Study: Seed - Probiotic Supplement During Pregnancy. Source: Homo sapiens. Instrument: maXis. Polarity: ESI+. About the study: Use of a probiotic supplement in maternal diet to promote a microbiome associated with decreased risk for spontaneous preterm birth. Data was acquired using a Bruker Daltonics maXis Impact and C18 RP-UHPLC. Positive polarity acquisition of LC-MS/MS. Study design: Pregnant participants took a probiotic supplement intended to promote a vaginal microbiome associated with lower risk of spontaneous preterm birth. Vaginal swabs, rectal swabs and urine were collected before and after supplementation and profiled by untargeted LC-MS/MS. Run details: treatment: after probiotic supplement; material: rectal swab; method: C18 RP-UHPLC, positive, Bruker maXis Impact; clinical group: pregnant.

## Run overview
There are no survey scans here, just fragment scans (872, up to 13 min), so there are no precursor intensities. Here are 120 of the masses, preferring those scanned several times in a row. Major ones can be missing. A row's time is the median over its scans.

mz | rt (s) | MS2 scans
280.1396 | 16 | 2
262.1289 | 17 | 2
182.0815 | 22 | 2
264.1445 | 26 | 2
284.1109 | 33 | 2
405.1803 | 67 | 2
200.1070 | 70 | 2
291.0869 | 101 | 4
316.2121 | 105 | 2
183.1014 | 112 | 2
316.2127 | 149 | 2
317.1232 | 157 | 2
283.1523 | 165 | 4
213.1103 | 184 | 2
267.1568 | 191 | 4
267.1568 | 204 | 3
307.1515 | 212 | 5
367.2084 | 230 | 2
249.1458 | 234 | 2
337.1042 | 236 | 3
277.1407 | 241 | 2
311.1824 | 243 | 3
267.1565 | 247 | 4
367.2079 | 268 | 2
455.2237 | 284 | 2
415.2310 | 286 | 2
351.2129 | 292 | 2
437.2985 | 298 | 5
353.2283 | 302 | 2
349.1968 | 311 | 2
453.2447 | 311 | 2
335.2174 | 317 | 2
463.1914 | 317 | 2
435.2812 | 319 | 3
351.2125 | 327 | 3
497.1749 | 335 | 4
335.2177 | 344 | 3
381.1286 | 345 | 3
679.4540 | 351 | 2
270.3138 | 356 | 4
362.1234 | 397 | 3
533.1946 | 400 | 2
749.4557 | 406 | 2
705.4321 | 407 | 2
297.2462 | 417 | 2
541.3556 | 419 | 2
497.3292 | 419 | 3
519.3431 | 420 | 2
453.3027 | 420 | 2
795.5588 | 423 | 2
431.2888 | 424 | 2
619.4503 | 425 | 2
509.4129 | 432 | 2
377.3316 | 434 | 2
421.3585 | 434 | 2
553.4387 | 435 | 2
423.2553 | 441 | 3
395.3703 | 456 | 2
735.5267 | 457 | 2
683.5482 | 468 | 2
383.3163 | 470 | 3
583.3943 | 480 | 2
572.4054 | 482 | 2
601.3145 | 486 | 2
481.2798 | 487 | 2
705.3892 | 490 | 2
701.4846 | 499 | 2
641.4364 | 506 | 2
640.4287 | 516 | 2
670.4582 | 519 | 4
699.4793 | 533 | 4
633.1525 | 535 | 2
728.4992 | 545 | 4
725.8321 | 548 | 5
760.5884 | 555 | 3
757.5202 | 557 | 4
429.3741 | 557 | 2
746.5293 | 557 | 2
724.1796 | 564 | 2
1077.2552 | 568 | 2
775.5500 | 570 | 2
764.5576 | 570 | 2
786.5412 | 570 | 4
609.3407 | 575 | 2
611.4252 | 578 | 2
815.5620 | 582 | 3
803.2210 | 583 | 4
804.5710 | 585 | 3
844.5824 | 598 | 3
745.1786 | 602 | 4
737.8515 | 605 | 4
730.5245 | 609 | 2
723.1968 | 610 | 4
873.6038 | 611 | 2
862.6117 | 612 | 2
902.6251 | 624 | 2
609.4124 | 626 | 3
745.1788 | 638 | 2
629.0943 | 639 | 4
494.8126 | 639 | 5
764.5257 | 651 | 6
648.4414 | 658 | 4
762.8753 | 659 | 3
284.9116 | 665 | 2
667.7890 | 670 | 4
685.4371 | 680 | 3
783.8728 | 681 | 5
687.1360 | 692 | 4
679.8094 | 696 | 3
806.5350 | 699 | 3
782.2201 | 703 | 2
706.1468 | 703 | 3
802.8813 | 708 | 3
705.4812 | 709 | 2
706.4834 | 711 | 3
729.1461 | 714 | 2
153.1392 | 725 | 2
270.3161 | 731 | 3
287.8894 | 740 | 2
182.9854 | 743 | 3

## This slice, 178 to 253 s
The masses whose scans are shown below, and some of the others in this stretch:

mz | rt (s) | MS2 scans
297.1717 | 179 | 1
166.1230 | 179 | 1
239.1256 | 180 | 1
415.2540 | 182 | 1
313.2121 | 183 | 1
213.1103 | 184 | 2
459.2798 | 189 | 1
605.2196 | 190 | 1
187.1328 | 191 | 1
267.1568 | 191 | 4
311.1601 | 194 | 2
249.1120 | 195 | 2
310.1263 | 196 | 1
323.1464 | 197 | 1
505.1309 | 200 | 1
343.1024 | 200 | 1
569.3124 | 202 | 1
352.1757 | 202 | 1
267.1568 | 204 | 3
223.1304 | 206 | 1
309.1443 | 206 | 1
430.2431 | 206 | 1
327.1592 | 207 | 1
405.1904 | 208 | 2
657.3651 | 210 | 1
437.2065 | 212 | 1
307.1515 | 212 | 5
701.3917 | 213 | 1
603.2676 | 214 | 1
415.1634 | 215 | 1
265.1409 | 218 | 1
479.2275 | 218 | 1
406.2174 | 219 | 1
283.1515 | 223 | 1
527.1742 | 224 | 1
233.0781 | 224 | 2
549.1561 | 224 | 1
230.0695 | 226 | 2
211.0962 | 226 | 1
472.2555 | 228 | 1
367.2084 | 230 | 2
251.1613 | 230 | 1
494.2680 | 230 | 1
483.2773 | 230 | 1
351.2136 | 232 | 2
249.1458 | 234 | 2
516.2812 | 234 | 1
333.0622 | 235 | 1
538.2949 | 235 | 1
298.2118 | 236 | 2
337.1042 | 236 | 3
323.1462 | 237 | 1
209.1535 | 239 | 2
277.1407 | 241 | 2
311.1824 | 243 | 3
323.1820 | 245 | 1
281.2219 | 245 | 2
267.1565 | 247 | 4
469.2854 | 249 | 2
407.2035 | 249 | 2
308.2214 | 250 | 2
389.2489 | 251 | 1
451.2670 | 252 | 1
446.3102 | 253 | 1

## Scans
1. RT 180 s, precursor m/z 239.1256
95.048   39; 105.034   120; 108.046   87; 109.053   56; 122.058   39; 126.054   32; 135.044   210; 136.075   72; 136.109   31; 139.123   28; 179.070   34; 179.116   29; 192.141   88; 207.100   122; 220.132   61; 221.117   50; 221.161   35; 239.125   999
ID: Precursor loses H2O to 221.117, CH4O to 207.100. Ranked ion formulas (unconfirmed): C13H19O4+ 0.39.

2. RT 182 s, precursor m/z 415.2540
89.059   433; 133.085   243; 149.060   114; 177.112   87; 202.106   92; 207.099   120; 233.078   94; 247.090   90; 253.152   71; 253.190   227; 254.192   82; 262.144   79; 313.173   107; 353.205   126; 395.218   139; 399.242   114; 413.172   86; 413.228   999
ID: Ion formula C18H39O10+; adduct and structure open. This scan alone may not settle the call. Some main peaks are unassigned, so the spectrum may be mixed.

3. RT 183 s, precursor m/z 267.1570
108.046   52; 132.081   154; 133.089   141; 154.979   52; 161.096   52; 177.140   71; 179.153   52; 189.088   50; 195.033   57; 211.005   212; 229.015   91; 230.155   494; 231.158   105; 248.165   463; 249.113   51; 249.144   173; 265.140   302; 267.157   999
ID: Best ion formula, uncertain: C13H24NaO4+. This scan alone may not settle the call.

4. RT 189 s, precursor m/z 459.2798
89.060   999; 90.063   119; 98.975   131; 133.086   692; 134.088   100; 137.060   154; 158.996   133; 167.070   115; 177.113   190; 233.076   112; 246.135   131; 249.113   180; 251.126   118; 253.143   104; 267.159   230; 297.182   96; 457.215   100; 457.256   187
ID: [M+H]+ of C20H42O11; best candidate, uncertain: decaethylene glycol, OCCOCCOCCOCCOCCOCCOCCOCCOCCOCCO. Likely class: Organooxygen compounds.
Chance of each structure for C20H42O11 [M+H]+: decaethylene glycol, OCCOCCOCCOCCOCCOCCOCCOCCOCCOCCO, p=0.61; not listed, p=0.39
Annotated peaks: m/z 89.060 C4H9O2+; m/z 133.086 C6H13O3+; m/z 137.060 C8H9O2+; m/z 167.070 C9H11O3+; m/z 177.113 C8H17O4+; m/z 249.113 C14H17O4+; m/z 251.126 C14H19O4+

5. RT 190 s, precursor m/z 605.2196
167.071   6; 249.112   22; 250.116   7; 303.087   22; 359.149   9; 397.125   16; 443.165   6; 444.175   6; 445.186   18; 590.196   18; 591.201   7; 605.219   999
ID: Tentatively Lyoniresinol 9'-glucoside, COc1cc(C2c3c(cc(OC)c(O)c3OC)CC(CO)C2COC2OC(CO)C(O)C(O)C2O)cc(OC)c1O or a related isomer (C28H38O13, [M+Na]+).
Annotated peaks: m/z 167.071 C9H11O3+; m/z 397.125 C20H22NaO7+; m/z 443.165 C22H28NaO8+; m/z 605.219 C28H38NaO13+ (precursor)

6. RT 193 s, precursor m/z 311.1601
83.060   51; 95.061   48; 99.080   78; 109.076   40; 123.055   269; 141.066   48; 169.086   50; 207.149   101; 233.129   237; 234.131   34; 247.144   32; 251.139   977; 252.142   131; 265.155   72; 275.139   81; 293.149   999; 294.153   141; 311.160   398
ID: C15H23N2O5+; most likely C15H22N2O5 as [M+H]+. No structure assigned.
Annotated peaks: m/z 83.060 C4H7N2+; m/z 95.061 C5H7N2+; m/z 99.080 C6H11O+; m/z 123.055 C6H7N2O+; m/z 141.066 C6H9N2O2+; m/z 169.086 C9H13O3+; m/z 207.149 C12H19N2O+; m/z 233.129 C13H17N2O2+ (loss of C2H6O3); m/z 251.139 C13H19N2O3+ (loss of C2H4O2); m/z 265.155 C14H21N2O3+ (loss of CH2O2); m/z 275.139 C15H19N2O3+ (loss of 2 H2O); m/z 293.149 C15H21N2O4+ (loss of H2O); m/z 311.160 C15H23N2O5+ (precursor)

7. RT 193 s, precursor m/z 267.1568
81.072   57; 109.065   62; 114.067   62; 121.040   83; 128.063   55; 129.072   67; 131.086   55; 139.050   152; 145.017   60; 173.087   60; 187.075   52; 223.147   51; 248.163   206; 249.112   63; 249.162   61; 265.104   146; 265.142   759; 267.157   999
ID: Best ion formula, uncertain: C15H23O4+. This scan alone may not settle the call.

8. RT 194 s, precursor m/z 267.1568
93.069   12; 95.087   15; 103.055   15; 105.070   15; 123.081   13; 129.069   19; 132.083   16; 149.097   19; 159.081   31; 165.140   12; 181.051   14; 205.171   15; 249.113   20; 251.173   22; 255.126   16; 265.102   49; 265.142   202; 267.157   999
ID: Best ion formula, uncertain: C15H23O4+. This scan alone may not settle the call.

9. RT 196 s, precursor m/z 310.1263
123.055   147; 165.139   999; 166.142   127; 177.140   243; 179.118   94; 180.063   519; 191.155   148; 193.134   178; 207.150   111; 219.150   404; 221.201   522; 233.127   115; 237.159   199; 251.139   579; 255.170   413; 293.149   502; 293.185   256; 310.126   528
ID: No confident match or formula.

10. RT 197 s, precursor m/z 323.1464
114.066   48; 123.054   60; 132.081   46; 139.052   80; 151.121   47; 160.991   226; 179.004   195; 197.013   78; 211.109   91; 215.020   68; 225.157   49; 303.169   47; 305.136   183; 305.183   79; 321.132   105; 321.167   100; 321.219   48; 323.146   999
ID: Best ion formula, uncertain: C15H24NaO6+. The call may need more than this one scan.

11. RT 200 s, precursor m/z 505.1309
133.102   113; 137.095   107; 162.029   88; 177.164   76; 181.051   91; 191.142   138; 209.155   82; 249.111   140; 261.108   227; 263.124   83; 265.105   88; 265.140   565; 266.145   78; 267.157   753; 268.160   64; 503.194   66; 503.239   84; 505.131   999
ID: Ion formula C22H26NaO12+; adduct and structure open. This scan alone may not settle the call.

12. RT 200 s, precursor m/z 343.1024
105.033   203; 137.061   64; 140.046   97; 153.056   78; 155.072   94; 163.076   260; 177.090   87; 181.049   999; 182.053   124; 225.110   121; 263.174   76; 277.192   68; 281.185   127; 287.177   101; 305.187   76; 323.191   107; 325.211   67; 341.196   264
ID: C15H19O9+; most likely C15H20O10 as [M+H-H2O]+. No structure assigned. This scan alone may not settle the call.
Chance of each structure for C15H20O10 [M+H-H2O]+: COc1cc(C(=O)OCC2OC(O)C(O)C(O)C2O)cc(OC)c1O, p=0.24; Benzoic acid + 1O, 2MeO, O-Hex, COc1cc(C(=O)OC2OC(CO)C(O)C(O)C2O)cc(OC)c1O, p=0.07; COc1cc(C(=O)OC2C(O)OC(CO)C(O)C2O)cc(OC)c1O, p=0.04; COc1cc(C(=O)OC2C(O)C(O)OC(CO)C2O)cc(OC)c1O (in silico), p=0.03; not listed, p=0.62
Annotated peaks: m/z 105.033 C7H5O+; m/z 137.061 C8H9O2+; m/z 153.056 C8H9O3+; m/z 155.072 C8H11O3+; m/z 163.076 C10H11O2+; m/z 177.090 C11H13O2+; m/z 181.049 C9H9O4+

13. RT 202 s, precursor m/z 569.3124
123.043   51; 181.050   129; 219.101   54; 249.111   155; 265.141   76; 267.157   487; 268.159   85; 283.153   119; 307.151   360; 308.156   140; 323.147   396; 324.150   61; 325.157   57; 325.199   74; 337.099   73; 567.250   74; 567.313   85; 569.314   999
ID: [M+Na]+ of C24H50O13; best candidate, uncertain: dodecaethylene glycol, OCCOCCOCCOCCOCCOCCOCCOCCOCCOCCOCCOCCO. Another ion of the same compound would help confirm this.
Annotated peaks: m/z 337.099 C9H21O13+; m/z 569.314 C24H50NaO13+ (precursor)

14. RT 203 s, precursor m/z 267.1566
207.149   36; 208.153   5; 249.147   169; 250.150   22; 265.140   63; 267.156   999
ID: Tentatively Brassylic acid, O=C(O)CCCCCCCCCCCC(=O)O or a related isomer (C13H24O4, [M+Na]+).
Chance of each structure for C13H24O4 [M+Na]+: Brassylic acid, O=C(O)CCCCCCCCCCCC(=O)O, p=0.40; 7-Megastigmene-3,5,6,9-tetraol, CC(O)C=CC1(O)C(C)(C)CC(O)CC1(C)O, p=0.03; not listed, p=0.57
Annotated peaks: m/z 249.147 C13H22NaO3+ (loss of H2O); m/z 267.156 C13H24NaO4+ (precursor)

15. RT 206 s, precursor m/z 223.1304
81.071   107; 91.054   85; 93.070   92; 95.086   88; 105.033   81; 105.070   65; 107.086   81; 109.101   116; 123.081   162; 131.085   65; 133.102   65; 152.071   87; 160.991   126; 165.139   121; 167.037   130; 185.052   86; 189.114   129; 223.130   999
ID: Small ions: 81.071 C6H9+.

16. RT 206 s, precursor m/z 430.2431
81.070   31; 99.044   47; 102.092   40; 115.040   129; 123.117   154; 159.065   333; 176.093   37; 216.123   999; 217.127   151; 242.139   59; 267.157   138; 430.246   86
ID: [M+H]+ of C21H35NO8, probably COC(=O)CCC(=O)OCCN1C(C)(C)CC(OC(=O)CCC(=O)OC)CC1(C)C. Likely class: Carboxylic acids and derivatives.
Chance of each structure for C21H35NO8 [M+H]+: COC(=O)CCC(=O)OCCN1C(C)(C)CC(OC(=O)CCC(=O)OC)CC1(C)C, p=0.78; not listed, p=0.22
Annotated peaks: m/z 99.044 C5H7O2+; m/z 115.040 C5H7O3+ (*C(=O)CCC(=O)OC); m/z 123.117 C9H15+; m/z 159.065 C7H11O4+ (*CCOC(=O)CCC(=O)OC); m/z 216.123 C10H18NO4+; m/z 242.139 C12H20NO4+; m/z 267.157 C15H23O4+; m/z 430.246 C21H36NO8+ (precursor)

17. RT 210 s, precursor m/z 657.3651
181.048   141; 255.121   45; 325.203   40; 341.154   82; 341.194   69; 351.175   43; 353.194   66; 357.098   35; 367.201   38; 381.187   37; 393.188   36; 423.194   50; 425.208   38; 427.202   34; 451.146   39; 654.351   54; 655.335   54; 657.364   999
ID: Ion formula C28H58NaO15+; adduct and structure open. Another ion of the same compound would help confirm this.

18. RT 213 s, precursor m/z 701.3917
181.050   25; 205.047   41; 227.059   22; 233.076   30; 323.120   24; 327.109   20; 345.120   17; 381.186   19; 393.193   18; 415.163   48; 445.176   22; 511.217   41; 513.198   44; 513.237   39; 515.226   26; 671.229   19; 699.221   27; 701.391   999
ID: Best ion formula, uncertain: C30H62NaO16+. Another ion of the same compound would help confirm this.

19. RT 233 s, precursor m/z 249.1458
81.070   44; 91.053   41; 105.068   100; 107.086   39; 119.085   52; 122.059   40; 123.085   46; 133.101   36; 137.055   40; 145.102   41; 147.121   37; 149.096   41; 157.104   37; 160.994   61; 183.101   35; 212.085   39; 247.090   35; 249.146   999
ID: Best ion formula, uncertain: C15H21O3+. The call may need more than this one scan.
Chance of each structure for C15H20O3 [M+H]+: Rupestonic acid, C=C(C(=O)O)C1CCC(C)C2CC(=O)C(C)=C2C1, p=0.25; 2-oxoeremophila-1(10),11(13)-dien-12-oic acid, C=C(C(=O)O)C1CCC2=CC(=O)CC(C)C2(C)C1, p=0.05; C=C(C(=O)O)C1CCCC2(C)CC(=O)C(C)=C2C1, p=0.04; Pterodonoic acid, C=C(C(=O)O)C1CCC2(C)CCC(=O)C(C)=C2C1, p=0.03; not listed, p=0.63
Annotated peaks: m/z 81.070 C6H9+; m/z 91.053 C7H7+; m/z 105.068 C8H9+; m/z 107.086 C8H11+; m/z 119.085 C9H11+; m/z 133.101 C10H13+; m/z 145.102 C11H13+; m/z 149.096 C10H13O+; m/z 183.101 C10H15O3+ (loss of C5H6)

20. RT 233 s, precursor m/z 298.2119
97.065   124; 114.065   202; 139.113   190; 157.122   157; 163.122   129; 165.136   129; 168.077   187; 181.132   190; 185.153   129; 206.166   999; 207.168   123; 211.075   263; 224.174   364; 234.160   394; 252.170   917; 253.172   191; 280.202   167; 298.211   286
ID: C15H28N3O3+; most likely C15H27N3O3 as [M+H]+. No structure assigned.
Annotated peaks: m/z 97.065 C6H9O+; m/z 114.065 C4H8N3O+; m/z 139.113 C9H15O+; m/z 157.122 C9H17O2+; m/z 163.122 C10H15N2+; m/z 168.077 C7H10N3O2+; m/z 181.132 C10H17N2O+; m/z 206.166 C12H20N3+ (loss of C3H8O3); m/z 224.174 C12H22N3O+ (loss of C3H6O2); m/z 234.160 C13H20N3O+; m/z 252.170 C13H22N3O2+ (loss of C2H6O); m/z 280.202 C15H26N3O2+ (loss of H2O); m/z 298.211 C15H28N3O3+ (precursor)

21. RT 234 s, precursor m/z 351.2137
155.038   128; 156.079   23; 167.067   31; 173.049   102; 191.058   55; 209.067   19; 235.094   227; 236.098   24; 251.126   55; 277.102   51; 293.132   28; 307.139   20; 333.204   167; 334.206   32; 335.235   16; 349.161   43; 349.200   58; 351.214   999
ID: Best ion formula, uncertain: C18H32NaO5+. This scan alone may not settle the call.

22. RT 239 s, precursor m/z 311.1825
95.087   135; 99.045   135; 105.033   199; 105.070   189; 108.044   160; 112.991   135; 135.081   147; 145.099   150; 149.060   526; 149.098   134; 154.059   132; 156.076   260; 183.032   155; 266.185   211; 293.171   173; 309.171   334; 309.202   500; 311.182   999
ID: Precursor loses H2O to 293.171. Small ions: 95.087 C7H11+.

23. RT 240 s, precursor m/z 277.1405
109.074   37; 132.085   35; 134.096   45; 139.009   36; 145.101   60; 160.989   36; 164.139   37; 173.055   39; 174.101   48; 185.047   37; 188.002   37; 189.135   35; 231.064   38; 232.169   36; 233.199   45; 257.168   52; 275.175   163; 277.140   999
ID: Best ion formula, uncertain: C14H22NaO4+. Another ion of the same compound would help confirm this.

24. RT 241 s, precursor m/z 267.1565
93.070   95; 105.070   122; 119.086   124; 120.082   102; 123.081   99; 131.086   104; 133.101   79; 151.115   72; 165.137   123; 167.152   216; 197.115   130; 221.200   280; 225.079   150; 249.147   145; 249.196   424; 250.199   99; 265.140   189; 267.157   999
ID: Precursor loses H2O to 249.147.

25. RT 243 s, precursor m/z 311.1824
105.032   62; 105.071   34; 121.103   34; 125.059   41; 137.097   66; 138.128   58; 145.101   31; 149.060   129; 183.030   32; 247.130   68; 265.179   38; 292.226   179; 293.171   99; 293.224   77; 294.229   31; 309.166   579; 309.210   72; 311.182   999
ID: Precursor loses H2O to 293.171. Small ions: 121.103 C9H13+, 105.071 C8H9+.

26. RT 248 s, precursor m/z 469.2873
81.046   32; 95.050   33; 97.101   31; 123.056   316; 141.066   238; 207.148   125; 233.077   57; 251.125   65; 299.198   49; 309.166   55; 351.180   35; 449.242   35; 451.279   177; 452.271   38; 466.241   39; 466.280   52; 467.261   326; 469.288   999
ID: Precursor loses H2O to 451.279. Small ions: 97.101 C7H13+, 81.046 C4H5N2+.

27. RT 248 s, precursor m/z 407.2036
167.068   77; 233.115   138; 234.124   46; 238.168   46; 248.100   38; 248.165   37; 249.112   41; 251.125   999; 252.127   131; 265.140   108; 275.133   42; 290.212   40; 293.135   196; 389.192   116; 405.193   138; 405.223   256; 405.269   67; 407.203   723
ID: Best ion formula, uncertain: C20H32NaO7+.
Annotated peaks: m/z 167.068 C7H12NaO3+; m/z 251.125 C12H20NaO4+; m/z 265.140 C13H22NaO4+; m/z 293.135 C14H22NaO5+; m/z 389.192 C20H30NaO6+ (loss of H2O); m/z 407.203 C20H32NaO7+ (precursor)

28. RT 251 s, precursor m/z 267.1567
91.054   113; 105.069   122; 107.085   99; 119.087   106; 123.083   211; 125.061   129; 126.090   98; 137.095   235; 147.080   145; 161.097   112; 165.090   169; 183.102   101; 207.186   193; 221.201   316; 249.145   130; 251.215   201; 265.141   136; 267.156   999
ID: Precursor loses H2O to 249.145. Small ions: 123.083 C8H11O+.

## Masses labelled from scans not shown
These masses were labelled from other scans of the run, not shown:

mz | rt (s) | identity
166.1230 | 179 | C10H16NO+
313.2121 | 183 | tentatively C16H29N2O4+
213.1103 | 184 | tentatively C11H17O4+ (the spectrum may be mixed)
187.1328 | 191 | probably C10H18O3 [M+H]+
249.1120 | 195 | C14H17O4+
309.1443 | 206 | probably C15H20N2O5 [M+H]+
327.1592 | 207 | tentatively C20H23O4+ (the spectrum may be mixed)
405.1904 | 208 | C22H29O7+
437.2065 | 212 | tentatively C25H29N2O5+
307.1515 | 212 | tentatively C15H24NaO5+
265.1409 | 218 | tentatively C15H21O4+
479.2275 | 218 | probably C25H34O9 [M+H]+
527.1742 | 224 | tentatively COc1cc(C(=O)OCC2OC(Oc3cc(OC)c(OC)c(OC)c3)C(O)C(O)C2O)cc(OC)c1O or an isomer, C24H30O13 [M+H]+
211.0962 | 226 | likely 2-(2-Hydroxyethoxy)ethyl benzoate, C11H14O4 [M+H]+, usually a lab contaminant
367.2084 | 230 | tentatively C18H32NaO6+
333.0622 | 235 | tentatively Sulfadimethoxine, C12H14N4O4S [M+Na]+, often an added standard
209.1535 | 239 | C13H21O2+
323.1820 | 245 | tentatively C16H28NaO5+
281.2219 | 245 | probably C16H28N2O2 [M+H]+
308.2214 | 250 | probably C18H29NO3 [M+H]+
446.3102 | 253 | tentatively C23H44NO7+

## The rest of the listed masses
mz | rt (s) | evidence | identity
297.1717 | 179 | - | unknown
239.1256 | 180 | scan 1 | unknown
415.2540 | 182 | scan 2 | probably C18H39O10+ (the spectrum may be mixed)
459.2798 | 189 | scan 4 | tentatively decaethylene glycol, C20H42O11 [M+H]+, usually a lab contaminant
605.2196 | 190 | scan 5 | tentatively Lyoniresinol 9'-glucoside or an isomer, C28H38O13 [M+Na]+
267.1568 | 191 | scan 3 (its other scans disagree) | tentatively C13H24NaO4+
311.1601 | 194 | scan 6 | probably C15H22N2O5 [M+H]+
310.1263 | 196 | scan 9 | unknown
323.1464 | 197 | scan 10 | tentatively C15H24NaO6+
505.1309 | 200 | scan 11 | probably C22H26NaO12+
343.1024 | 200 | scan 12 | probably C15H20O10 [M+H-H2O]+
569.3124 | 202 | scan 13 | tentatively dodecaethylene glycol, C24H50O13 [M+Na]+, usually a lab contaminant
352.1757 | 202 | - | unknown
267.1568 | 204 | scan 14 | tentatively Brassylic acid or an isomer, C13H24O4 [M+Na]+, usually a lab contaminant
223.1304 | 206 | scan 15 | unknown
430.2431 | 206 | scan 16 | likely COC(=O)CCC(=O)OCCN1C(C)(C)CC(OC(=O)CCC(=O)OC)CC1(C)C, C21H35NO8 [M+H]+, usually a lab contaminant
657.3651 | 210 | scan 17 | probably C28H58NaO15+
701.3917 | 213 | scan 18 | tentatively C30H62NaO16+
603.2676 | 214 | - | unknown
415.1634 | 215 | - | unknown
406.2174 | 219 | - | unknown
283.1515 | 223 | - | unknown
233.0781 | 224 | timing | probably [M+Na]+ of the molecule that gives 211.0962 (likely 2-(2-Hydroxyethoxy)ethyl benzoate), usually a lab contaminant
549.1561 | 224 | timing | probably [M+Na]+ of the molecule that gives 527.1742 (C24H30O13)
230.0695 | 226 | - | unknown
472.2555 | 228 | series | likely a PEG-type polymer or detergent, one of a series with steps of C2H4O
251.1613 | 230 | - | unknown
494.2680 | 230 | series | likely a PEG-type polymer or detergent, one of a series with steps of C2H4O
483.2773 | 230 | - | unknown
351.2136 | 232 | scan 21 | tentatively C18H32NaO5+
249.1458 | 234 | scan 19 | tentatively C15H21O3+
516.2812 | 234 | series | likely a PEG-type polymer or detergent, one of a series with steps of C2H4O
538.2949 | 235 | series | likely a PEG-type polymer or detergent, one of a series with steps of C2H4O
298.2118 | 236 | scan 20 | probably C15H27N3O3 [M+H]+
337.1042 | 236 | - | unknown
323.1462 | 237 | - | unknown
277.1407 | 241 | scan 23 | tentatively C14H22NaO4+
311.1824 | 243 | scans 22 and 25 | unknown
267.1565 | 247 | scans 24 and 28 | unknown
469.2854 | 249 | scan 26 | unknown
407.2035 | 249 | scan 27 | tentatively C20H32NaO7+
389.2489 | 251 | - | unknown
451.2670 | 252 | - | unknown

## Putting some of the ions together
- At 224 s, 2 masses probably come from one molecule, tentatively COc1cc(C(=O)OCC2OC(Oc3cc(OC)c(OC)c(OC)c3)C(O)C(O)C2O)cc(OC)c1O or an isomer (C24H30O13): 527.1742 [M+H]+ and 549.1561 [M+Na]+.
- At 226 s, 2 masses probably come from one molecule, likely 2-(2-Hydroxyethoxy)ethyl benzoate (C11H14O4), usually a lab contaminant: 211.0962 [M+H]+ and 233.0781 [M+Na]+.